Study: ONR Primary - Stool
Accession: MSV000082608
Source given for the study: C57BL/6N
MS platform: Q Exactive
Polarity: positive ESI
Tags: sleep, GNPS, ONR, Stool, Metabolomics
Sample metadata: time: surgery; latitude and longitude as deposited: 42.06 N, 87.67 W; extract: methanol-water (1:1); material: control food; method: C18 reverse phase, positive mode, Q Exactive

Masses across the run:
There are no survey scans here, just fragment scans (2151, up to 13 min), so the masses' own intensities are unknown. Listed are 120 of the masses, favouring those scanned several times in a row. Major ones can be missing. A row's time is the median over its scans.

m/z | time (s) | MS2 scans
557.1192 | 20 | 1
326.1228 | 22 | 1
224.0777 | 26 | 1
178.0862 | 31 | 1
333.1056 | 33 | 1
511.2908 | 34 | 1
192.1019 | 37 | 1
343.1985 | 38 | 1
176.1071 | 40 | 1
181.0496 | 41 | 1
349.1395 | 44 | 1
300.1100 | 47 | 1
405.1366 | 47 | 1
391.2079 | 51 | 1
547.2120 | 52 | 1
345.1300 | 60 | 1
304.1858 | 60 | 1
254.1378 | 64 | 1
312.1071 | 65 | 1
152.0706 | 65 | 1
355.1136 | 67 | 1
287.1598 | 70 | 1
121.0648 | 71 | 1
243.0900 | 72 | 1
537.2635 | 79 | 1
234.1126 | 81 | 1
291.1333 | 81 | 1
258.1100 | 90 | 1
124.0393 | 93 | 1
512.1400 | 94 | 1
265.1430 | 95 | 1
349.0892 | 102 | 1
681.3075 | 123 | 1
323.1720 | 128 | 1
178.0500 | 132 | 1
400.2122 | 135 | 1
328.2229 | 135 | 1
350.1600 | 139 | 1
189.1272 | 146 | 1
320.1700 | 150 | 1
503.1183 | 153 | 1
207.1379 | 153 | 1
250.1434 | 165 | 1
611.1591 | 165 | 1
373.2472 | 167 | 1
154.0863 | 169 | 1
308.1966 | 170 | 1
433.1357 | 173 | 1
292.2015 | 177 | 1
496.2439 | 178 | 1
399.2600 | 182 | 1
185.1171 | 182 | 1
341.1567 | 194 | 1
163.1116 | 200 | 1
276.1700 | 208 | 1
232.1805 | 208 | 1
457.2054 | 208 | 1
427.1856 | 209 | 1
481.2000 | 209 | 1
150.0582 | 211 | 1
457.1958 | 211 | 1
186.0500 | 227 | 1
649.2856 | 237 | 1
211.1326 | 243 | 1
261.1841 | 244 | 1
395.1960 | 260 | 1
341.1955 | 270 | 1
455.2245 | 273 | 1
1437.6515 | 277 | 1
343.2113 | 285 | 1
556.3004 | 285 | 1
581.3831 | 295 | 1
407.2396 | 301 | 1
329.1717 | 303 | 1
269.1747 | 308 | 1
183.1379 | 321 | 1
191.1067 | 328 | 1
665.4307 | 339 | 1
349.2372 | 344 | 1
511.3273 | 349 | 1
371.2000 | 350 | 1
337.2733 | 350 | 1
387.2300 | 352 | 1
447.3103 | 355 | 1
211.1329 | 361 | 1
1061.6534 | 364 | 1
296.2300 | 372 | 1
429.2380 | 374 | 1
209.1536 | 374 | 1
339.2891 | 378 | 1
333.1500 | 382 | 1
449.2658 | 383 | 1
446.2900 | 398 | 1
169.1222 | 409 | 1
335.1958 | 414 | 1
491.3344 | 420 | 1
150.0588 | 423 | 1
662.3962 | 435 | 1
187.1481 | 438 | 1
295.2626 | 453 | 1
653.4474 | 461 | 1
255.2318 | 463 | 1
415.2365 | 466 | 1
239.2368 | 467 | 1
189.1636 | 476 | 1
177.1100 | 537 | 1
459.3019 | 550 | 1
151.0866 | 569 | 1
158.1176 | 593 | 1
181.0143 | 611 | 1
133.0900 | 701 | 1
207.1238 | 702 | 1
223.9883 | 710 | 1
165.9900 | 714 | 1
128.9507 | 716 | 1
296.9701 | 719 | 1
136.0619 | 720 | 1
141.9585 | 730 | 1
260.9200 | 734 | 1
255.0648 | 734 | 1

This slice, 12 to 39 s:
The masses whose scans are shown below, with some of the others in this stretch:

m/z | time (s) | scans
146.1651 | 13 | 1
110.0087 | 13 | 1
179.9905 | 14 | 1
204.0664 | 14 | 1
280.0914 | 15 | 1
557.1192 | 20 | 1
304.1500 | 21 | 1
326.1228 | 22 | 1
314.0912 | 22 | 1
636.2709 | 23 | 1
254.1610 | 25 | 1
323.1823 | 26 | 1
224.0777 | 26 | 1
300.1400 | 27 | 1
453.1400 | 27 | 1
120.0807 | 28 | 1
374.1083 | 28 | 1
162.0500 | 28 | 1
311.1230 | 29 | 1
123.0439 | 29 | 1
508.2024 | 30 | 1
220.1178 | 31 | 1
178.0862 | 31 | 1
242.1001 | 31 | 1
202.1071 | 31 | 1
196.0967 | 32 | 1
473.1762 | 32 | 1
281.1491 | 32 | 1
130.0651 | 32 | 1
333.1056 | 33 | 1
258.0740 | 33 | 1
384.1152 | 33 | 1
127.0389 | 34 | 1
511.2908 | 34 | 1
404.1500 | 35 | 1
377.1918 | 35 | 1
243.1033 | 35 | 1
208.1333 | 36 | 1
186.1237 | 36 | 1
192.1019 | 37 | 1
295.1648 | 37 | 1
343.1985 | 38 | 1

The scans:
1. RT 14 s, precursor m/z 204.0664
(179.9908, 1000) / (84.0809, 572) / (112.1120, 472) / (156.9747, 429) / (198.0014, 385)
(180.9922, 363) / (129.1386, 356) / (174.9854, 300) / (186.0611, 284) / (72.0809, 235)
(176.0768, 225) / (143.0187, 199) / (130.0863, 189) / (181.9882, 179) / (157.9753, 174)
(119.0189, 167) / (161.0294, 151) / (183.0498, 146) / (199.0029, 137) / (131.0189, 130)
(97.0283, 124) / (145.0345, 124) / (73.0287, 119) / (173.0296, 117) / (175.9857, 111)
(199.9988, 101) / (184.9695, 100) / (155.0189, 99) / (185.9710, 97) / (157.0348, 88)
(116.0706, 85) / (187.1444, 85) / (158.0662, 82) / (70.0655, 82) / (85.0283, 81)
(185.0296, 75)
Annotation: By mass alone: 130.0863 C6H12NO2+, 97.0283 C5H5O2+, 85.0283 C4H5O2+. Formula: undetermined. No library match.

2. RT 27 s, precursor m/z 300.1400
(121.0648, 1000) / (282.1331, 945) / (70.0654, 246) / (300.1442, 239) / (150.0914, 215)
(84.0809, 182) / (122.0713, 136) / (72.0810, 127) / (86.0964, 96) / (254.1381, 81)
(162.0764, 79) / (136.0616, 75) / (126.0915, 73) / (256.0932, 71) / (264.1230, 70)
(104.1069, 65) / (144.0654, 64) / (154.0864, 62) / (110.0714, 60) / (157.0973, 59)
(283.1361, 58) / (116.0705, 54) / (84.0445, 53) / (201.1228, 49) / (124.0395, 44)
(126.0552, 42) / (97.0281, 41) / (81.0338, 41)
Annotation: By mass alone: 162.0764 C6H12NO4+, 150.0914 C9H12NO+, 144.0654 C6H10NO3+, 136.0616 C5H6N5+, 126.0915 C7H12NO+, 121.0648 C8H9O+, 116.0705 C5H10NO2+, 104.1069 C5H14NO+, 86.0964 C5H12N+, 84.0809 C5H10N+, 84.0445 C4H6NO+, 72.0810 C4H10N+, 70.0654 C4H8N+. Often a marker: 84.0809 (lysine or pipecolate immonium), 70.0654 (proline immonium); isomers are possible. Formula: undetermined. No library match.

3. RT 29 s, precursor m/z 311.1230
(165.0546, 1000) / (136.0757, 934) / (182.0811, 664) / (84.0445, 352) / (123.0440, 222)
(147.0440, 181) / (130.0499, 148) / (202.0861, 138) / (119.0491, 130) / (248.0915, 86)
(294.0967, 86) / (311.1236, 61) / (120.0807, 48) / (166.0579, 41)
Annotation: Neutral formula C14H18N2O6 ([M+H]+); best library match Glutamyltyrosine, SMILES NC(CCC(O)=NC(Cc1ccc(O)cc1)C(=O)O)C(=O)O.
Peaks: 84.0445 C4H6NO+; 119.0491 C8H7O+ loss of C6H12N2O5; 123.0440 C7H7O2+ loss of C7H12N2O4; 130.0499 C5H8NO3+ loss of C9H11NO3; 136.0757 C8H10NO+ tyrosine immonium; 147.0440 C9H7O2+ loss of C5H12N2O4; 165.0546 C9H9O3+ (piece *C(Cc1ccc(O)cc1)C(=O)O); 182.0811 C9H12NO3+ loss of C5H7NO3; 202.0861 C12H12NO2+ loss of C2H7NO4; 248.0915 C13H14NO4+ loss of CH5NO2; 294.0967 C14H16NO6+ loss of NH3; 311.1236 C14H19N2O6+ precursor

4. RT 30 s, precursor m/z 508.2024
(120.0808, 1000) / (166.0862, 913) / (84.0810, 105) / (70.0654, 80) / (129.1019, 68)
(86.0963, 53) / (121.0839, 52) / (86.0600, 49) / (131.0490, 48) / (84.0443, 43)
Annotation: Tentative composition C21H34NO13+. Another ion of the same compound would help confirm this. (p = 0.58).
Peaks: 70.0654 C4H8N+; 84.0443 C4H6NO+; 84.0810 C5H10N+; 86.0600 C4H8NO+; 86.0963 C5H12N+; 120.0808 C8H10N+; 131.0490 C9H7O+; 166.0862 C9H12NO2+

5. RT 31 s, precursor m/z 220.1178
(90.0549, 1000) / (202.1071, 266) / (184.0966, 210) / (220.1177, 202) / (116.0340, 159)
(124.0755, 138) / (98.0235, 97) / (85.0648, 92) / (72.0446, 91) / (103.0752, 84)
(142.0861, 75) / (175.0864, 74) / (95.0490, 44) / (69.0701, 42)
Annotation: Putatively pantothenic acid (C9H17NO5, [M+H]+): CC(C)(CO)C(O)C(=O)NCCC(=O)O. Compound class: Organic oxygen compounds / Organooxygen compounds.
Peaks: 69.0701 C5H9+ loss of C4H9NO5; 72.0446 C3H6NO+ loss of C6H12O4; 85.0648 C5H9O+ loss of C4H9NO4; 90.0549 C3H8NO2+ loss of C6H10O3; 95.0490 C6H7O+; 98.0235 C4H4NO2+; 103.0752 C5H11O2+ (piece *C(O)C(C)(C)CO); 116.0340 C4H6NO3+ (piece *C(=O)NCCC(=O)O); 124.0755 C7H10NO+; 142.0861 C7H12NO2+ loss of C2H6O3; 184.0966 C9H14NO3+ loss of 2 H2O; 202.1071 C9H16NO4+ loss of H2O; 220.1177 C9H18NO5+ precursor

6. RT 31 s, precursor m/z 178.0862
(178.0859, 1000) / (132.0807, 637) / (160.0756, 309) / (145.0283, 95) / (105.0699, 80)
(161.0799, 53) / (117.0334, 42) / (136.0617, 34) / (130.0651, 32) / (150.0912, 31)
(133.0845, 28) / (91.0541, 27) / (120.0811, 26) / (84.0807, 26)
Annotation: Composition C10H12NO2+; not identified further. (p = 1.00).
Peaks: 91.0541 C7H7+ loss of C3H5NO2; 105.0699 C8H9+ loss of C2H3NO2; 117.0334 C8H5O+ loss of C2H7NO; 120.0811 C8H10N+ loss of C2H2O2; 130.0651 C9H8N+ loss of CH4O2; 132.0807 C9H10N+ loss of CH2O2; 150.0912 C9H12NO+ loss of CO; 160.0756 C10H10NO+ loss of H2O; 178.0859 C10H12NO2+ precursor

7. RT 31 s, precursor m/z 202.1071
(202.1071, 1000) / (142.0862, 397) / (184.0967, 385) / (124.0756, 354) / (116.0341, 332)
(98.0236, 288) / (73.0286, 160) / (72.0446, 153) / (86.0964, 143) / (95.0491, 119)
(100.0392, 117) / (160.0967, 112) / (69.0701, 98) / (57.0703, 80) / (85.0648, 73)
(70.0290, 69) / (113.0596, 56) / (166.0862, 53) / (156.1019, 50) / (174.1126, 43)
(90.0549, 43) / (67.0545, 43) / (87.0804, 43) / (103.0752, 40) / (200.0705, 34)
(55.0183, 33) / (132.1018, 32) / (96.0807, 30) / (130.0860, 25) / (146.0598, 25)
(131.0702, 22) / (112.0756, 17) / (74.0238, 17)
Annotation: Appears at about the same time as scan 5, and together they fit one molecule, C9H17NO5, as [M+H]+ there and [M+H-H2O]+ here. That would make the ion C9H16NO4+.
Peaks: 55.0183 C3H3O+ loss of C6H13NO3; 57.0703 C4H9+ loss of C5H7NO4; 67.0545 C5H7+ loss of C4H9NO4; 69.0701 C5H9+ loss of C4H7NO4; 70.0290 C3H4NO+ loss of C6H12O3; 72.0446 C3H6NO+ loss of C6H10O3; 73.0286 C3H5O2+ loss of C6H11NO2; 74.0238 C2H4NO2+ loss of C7H12O2; 85.0648 C5H9O+ loss of C4H7NO3; 86.0964 C5H12N+ loss of C4H4O4; 87.0804 C5H11O+ loss of C4H5NO3; 90.0549 C3H8NO2+ loss of C6H8O2; 95.0491 C6H7O+ loss of C3H9NO3; 96.0807 C6H10N+ loss of C3H6O4; 98.0236 C4H4NO2+ loss of C5H12O2; 100.0392 C4H6NO2+ loss of C5H10O2; 103.0752 C5H11O2+ loss of C4H5NO2; 112.0756 C6H10NO+ loss of C3H6O3; 113.0596 C6H9O2+ loss of C3H7NO2; 116.0341 C4H6NO3+ loss of C5H10O; 124.0756 C7H10NO+ loss of C2H6O3; 130.0860 C6H12NO2+ loss of C3H4O2; 131.0702 C6H11O3+ loss of C3H5NO; 132.1018 C6H14NO2+ loss of C3H2O2; 142.0862 C7H12NO2+ loss of C2H4O2; 156.1019 C8H14NO2+ loss of CH2O2; 160.0967 C7H14NO3+ loss of C2H2O; 166.0862 C9H12NO2+ loss of 2 H2O; 174.1126 C8H16NO3+ loss of CO; 184.0967 C9H14NO3+ loss of H2O; 202.1071 C9H16NO4+ precursor

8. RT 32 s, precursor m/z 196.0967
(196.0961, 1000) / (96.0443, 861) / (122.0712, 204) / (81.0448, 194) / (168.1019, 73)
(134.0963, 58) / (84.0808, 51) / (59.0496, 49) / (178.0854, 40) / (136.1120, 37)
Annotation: Composition C10H14NO3+; not identified further. (p = 1.00).
Peaks: 59.0496 C3H7O+ loss of C7H7NO2; 84.0808 C5H10N+ loss of C5H4O3; 96.0443 C5H6NO+ loss of C5H8O2; 134.0963 C9H12N+ loss of CH2O3; 168.1019 C9H14NO2+ loss of CO; 178.0854 C10H12NO2+ loss of H2O; 196.0961 C10H14NO3+ precursor

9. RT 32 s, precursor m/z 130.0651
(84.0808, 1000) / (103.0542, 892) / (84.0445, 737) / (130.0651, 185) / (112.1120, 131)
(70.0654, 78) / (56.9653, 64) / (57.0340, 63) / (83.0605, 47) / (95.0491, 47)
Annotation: Tentative composition C9H8N+. Possibly formed in the source. Much of the strong signal is not assigned to this ion.

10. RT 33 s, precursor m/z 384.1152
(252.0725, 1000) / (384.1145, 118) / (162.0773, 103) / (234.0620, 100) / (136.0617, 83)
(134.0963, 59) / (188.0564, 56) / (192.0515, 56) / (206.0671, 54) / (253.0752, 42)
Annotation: Level 2: S-N6-succinyladenosine | C14H17N5O8 | [M+H]+ | O=C(O)CC(Nc1ncnc2c1ncn2C1OC(CO)C(O)C1O)C(=O)O.
Peaks: 136.0617 C5H6N5+ protonated adenine; 162.0773 C7H8N5+; 188.0564 C8H6N5O+ loss of C6H12O7; 192.0515 C7H6N5O2+ loss of C7H12O6; 206.0671 C8H8N5O2+ loss of C6H10O6; 234.0620 C9H8N5O3+ loss of C5H10O5; 252.0725 C9H10N5O4+ (piece *n1cnc2c(NC(CC(=O)O)C(=O)O)ncnc21); 384.1145 C14H18N5O8+ precursor

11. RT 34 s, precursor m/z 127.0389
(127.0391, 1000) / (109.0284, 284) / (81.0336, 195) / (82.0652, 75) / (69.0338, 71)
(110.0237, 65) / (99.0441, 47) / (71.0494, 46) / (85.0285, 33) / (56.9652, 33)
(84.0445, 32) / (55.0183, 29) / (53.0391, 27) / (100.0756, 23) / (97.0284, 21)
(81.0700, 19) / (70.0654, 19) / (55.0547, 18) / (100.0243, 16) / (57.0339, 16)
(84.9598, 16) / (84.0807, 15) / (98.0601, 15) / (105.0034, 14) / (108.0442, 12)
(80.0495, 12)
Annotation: Composition C6H7O3+; not identified further. (p = 1.00).
Peaks: 53.0391 C4H5+ loss of C2H2O3; 55.0183 C3H3O+ loss of C3H4O2; 55.0547 C4H7+ loss of C2O3; 57.0339 C3H5O+ loss of C3H2O2; 69.0338 C4H5O+ loss of C2H2O2; 71.0494 C4H7O+ loss of C2O2; 81.0336 C5H5O+ loss of CH2O2; 85.0285 C4H5O2+ loss of C2H2O; 97.0284 C5H5O2+ loss of CH2O; 99.0441 C5H7O2+ loss of CO; 109.0284 C6H5O2+ loss of H2O; 127.0391 C6H7O3+ precursor

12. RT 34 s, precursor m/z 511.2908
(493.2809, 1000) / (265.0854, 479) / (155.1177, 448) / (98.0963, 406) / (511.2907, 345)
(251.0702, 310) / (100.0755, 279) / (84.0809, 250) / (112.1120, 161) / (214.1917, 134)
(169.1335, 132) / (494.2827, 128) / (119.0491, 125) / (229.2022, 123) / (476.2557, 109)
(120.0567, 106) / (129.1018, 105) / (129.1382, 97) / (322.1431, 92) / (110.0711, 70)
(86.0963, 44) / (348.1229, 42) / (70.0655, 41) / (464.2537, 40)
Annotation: C28H39N4O5+; most likely C28H38N4O5 as [M+H]+. No structure assigned. (p = 0.95).
Peaks: 70.0655 C4H8N+; 84.0809 C5H10N+; 86.0963 C5H12N+; 98.0963 C6H12N+; 100.0755 C5H10NO+; 110.0711 C5H8N3+; 112.1120 C7H14N+; 119.0491 C8H7O+; 120.0567 C8H8O+•; 129.1018 C6H13N2O+; 129.1382 C7H17N2+; 155.1177 C8H15N2O+; 169.1335 C9H17N2O+; 214.1917 C11H24N3O+; 229.2022 C11H25N4O+; 251.0702 C16H11O3+; 265.0854 C17H13O3+; 322.1431 C20H20NO3+ loss of C8H19N3O2; 464.2537 C27H34N3O4+ loss of CH5NO; 476.2557 C28H34N3O4+ loss of H2O + NH3; 493.2809 C28H37N4O4+ loss of H2O; 511.2907 C28H39N4O5+ precursor

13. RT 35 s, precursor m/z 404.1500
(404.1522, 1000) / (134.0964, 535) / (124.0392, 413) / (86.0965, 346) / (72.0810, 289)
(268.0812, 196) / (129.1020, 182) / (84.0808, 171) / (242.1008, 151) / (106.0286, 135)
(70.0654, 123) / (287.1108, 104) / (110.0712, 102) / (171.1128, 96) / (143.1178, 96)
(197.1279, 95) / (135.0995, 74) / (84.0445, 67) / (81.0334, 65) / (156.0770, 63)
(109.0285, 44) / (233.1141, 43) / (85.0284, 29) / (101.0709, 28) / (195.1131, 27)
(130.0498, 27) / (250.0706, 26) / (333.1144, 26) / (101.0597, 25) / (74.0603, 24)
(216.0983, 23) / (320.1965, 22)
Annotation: By mass alone: 171.1128 C8H15N2O2+, 156.0770 C6H10N3O2+, 143.1178 C7H15N2O+, 134.0964 C9H12N+, 130.0498 C5H8NO3+, 129.1020 C6H13N2O+, 124.0392 C6H6NO2+, 110.0712 C5H8N3+, 109.0285 C6H5O2+, 101.0709 C4H9N2O+, 86.0965 C5H12N+, 85.0284 C4H5O2+, 84.0808 C5H10N+, 84.0445 C4H6NO+, 81.0334 C5H5O+, 72.0810 C4H10N+, 70.0654 C4H8N+. Often a marker: 110.0712 (histidine immonium), 86.0965 (leucine or isoleucine immonium), 84.0808 (lysine or pipecolate immonium); isomers are possible. Formula: undetermined. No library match.

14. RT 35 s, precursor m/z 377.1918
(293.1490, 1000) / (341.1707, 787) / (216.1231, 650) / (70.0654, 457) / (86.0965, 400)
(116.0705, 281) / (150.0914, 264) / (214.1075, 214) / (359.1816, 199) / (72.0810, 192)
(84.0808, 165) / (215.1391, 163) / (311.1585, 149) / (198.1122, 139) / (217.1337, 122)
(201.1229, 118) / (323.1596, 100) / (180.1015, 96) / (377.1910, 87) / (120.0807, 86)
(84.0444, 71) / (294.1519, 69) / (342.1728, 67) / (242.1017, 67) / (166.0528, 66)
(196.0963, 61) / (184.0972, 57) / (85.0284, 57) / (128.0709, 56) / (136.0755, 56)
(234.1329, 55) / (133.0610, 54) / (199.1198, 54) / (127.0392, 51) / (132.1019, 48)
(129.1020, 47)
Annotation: C16H29N2O8+; most likely C16H28N2O8 as [M+H]+. No structure assigned. (p = 0.88). Likely class: Carboxylic acids and derivatives.
Candidates for C16H28N2O8 [M+H]+, with the chance of each: 9% CC(C)C(NCC(=O)C(O)C(O)C(O)CO)C(=O)N1CCCC1C(=O)O (in silico); 5% CC(C)C(NCC1(O)OC(CO)C(O)C1O)C(=O)N1CCCC1C(=O)O (in silico); 86% something else
Peaks: 70.0654 C4H8N+; 72.0810 C4H10N+; 84.0444 C4H6NO+; 84.0808 C5H10N+; 85.0284 C4H5O2+; 86.0965 C5H12N+; 116.0705 C5H10NO2+; 120.0807 C8H10N+; 127.0392 C6H7O3+; 128.0709 C6H10NO2+; 129.1020 C6H13N2O+; 132.1019 C6H14NO2+; 133.0610 C4H9N2O3+; 136.0755 C8H10NO+; 150.0914 C9H12NO+; 180.1015 C10H14NO2+ loss of C6H15NO6; 184.0972 C9H14NO3+ loss of C7H15NO5; 196.0963 C10H14NO3+ loss of C6H15NO5; 198.1122 C10H16NO3+ loss of C6H13NO5; 201.1229 C9H17N2O3+ loss of C7H12O5; 214.1075 C10H16NO4+ loss of C6H13NO4; 215.1391 C10H19N2O3+ loss of C6H10O5; 216.1231 C10H18NO4+ loss of C6H11NO4; 217.1337 C13H17N2O+; 234.1329 C10H20NO5+ loss of C6H9NO3; 242.1017 C11H16NO5+ loss of C5H13NO3; 293.1490 C15H21N2O4+; 323.1596 C16H23N2O5+ loss of 3 H2O; 341.1707 C16H25N2O6+ loss of 2 H2O; 359.1816 C16H27N2O7+ loss of H2O; 377.1910 C16H29N2O8+ precursor

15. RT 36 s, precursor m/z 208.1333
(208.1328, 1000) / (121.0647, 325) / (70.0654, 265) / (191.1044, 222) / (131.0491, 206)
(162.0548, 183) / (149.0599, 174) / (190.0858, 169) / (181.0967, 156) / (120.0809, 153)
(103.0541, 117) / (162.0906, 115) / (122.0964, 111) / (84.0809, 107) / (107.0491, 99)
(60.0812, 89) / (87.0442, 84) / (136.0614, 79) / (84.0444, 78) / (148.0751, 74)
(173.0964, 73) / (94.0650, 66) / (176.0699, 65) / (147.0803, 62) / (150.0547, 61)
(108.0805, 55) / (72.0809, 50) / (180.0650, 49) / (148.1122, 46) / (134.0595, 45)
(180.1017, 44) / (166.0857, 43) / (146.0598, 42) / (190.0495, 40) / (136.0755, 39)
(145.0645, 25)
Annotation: Composition C12H18NO2+; not identified further. (p = 0.95).
Peaks: 60.0812 C3H10N+ loss of C9H8O2; 70.0654 C4H8N+ loss of C8H10O2; 72.0809 C4H10N+ loss of C8H8O2; 84.0444 C4H6NO+ loss of C8H12O; 84.0809 C5H10N+ loss of C7H8O2; 87.0442 C4H7O2+ loss of C8H11N; 94.0650 C6H8N+ loss of C6H10O2; 103.0541 C8H7+ loss of C4H11NO2; 107.0491 C7H7O+ loss of C5H11NO; 108.0805 C7H10N+ loss of C5H8O2; 120.0809 C8H10N+ loss of C4H8O2; 121.0647 C8H9O+ loss of C4H9NO; 122.0964 C8H12N+ loss of C4H6O2; 131.0491 C9H7O+; 134.0595 C8H8NO+ loss of C4H10O; 136.0755 C8H10NO+ loss of C4H8O; 145.0645 C10H9O+; 146.0598 C9H8NO+; 147.0803 C10H11O+ loss of C2H7NO; 148.0751 C9H10NO+ loss of C3H8O; 148.1122 C10H14N+ loss of C2H4O2; 149.0599 C9H9O2+ loss of C3H9N; 150.0547 C8H8NO2+ loss of C4H10; 162.0906 C10H12NO+ loss of C2H6O; 166.0857 C9H12NO2+ loss of C3H6; 173.0964 C12H13O+ loss of H2O + NH3; 180.1017 C10H14NO2+ loss of C2H4; 208.1328 C12H18NO2+ precursor

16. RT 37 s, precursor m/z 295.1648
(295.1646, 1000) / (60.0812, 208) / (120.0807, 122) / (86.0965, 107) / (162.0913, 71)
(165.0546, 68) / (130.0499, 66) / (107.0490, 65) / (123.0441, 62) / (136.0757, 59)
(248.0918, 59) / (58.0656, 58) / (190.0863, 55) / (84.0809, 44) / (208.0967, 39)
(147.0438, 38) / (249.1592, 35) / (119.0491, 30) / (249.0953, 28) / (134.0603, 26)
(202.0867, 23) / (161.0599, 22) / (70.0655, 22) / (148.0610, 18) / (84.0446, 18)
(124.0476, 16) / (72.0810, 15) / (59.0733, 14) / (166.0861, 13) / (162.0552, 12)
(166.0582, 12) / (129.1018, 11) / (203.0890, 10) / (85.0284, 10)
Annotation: Composition C15H23N2O4+; not identified further. (p = 0.94). Likely class: Carboxylic acids and derivatives.
Candidates for C15H23N2O4 [M]+, with the chance of each: 23% CC(C(=O)NC(Cc1ccc(O)cc1)C(=O)O)[N+](C)(C)C (in silico); 77% something else
Peaks: 58.0656 C3H8N+; 60.0812 C3H10N+; 70.0655 C4H8N+; 72.0810 C4H10N+; 84.0446 C4H6NO+; 84.0809 C5H10N+; 85.0284 C4H5O2+; 86.0965 C5H12N+; 107.0490 C7H7O+ loss of C8H16N2O3; 119.0491 C8H7O+ loss of C7H16N2O3; 120.0807 C8H10N+ loss of C7H13NO4; 123.0441 C7H7O2+ loss of C8H16N2O2; 129.1018 C6H13N2O+ loss of C9H10O3; 130.0499 C5H8NO3+ loss of C10H15NO; 134.0603 C8H8NO+ loss of C7H15NO3; 136.0757 C8H10NO+ loss of C7H13NO3; 147.0438 C9H7O2+ loss of C6H16N2O2; 148.0610 C5H10NO4+ loss of C10H13N; 161.0599 C10H9O2+ loss of C5H14N2O2; 162.0552 C9H8NO2+ loss of C6H15NO2; 162.0913 C10H12NO+ loss of C5H11NO3; 165.0546 C9H9O3+ loss of C6H14N2O; 166.0861 C9H12NO2+ loss of C6H11NO2; 190.0863 C11H12NO2+ loss of C4H11NO2; 202.0867 C12H12NO2+; 208.0967 C11H14NO3+ loss of C4H9NO; 249.1592 C14H21N2O2+ loss of CH2O2; 295.1646 C15H23N2O4+ precursor

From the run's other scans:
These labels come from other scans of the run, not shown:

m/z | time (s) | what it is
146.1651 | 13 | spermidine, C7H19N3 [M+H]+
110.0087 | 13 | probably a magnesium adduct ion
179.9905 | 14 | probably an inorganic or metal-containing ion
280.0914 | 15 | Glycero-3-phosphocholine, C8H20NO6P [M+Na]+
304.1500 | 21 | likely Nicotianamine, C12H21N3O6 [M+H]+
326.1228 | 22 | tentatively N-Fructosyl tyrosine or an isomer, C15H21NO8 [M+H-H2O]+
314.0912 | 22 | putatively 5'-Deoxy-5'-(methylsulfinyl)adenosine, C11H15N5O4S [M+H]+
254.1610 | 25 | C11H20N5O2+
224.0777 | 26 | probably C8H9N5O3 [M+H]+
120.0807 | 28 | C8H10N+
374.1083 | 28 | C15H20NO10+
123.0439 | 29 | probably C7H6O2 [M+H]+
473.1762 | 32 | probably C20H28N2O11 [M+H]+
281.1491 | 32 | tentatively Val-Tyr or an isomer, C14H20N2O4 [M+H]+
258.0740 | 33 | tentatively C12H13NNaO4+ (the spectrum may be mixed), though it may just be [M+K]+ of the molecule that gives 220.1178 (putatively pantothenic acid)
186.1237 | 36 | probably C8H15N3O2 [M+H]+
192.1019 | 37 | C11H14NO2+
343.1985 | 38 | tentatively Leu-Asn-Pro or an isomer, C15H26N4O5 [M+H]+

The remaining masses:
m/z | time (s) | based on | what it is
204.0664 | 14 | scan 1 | unknown
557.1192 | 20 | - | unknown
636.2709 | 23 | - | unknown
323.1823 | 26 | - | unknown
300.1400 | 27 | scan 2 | unknown
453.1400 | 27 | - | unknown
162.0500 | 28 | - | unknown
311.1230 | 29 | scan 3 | putatively Glutamyltyrosine, C14H18N2O6 [M+H]+
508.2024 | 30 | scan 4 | tentatively C21H34NO13+
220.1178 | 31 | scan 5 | putatively pantothenic acid, C9H17NO5 [M+H]+
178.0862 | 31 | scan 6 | C10H12NO2+
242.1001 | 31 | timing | probably [M+Na]+ of the molecule that gives 220.1178 (putatively pantothenic acid)
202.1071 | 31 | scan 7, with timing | probably [M+H-H2O]+ of the molecule that gives 220.1178 (putatively pantothenic acid)
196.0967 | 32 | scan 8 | C10H14NO3+
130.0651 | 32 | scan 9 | tentatively C9H8N+ (the spectrum may be mixed)
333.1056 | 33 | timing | probably [M+Na]+ of the molecule that gives 311.1230 (putatively Glutamyltyrosine)
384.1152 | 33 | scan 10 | putatively S-N6-succinyladenosine, C14H17N5O8 [M+H]+
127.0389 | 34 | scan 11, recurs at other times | C6H7O3+ (perhaps background, or a peak's tail)
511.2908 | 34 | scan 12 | probably C28H38N4O5 [M+H]+
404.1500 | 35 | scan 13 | unknown
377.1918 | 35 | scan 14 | probably C16H28N2O8 [M+H]+
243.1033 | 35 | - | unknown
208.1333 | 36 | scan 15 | C12H18NO2+
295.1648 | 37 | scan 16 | C15H23N2O4+

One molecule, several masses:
- At 29 s, 2 masses probably come from one molecule, putatively Glutamyltyrosine (C14H18N2O6): 311.1230 [M+H]+ and 333.1056 [M+Na]+.
- At 31 s, 3 masses probably come from one molecule, putatively pantothenic acid (C9H17NO5): 220.1178 [M+H]+, 242.1001 [M+Na]+ and 202.1071 [M+H-H2O]+.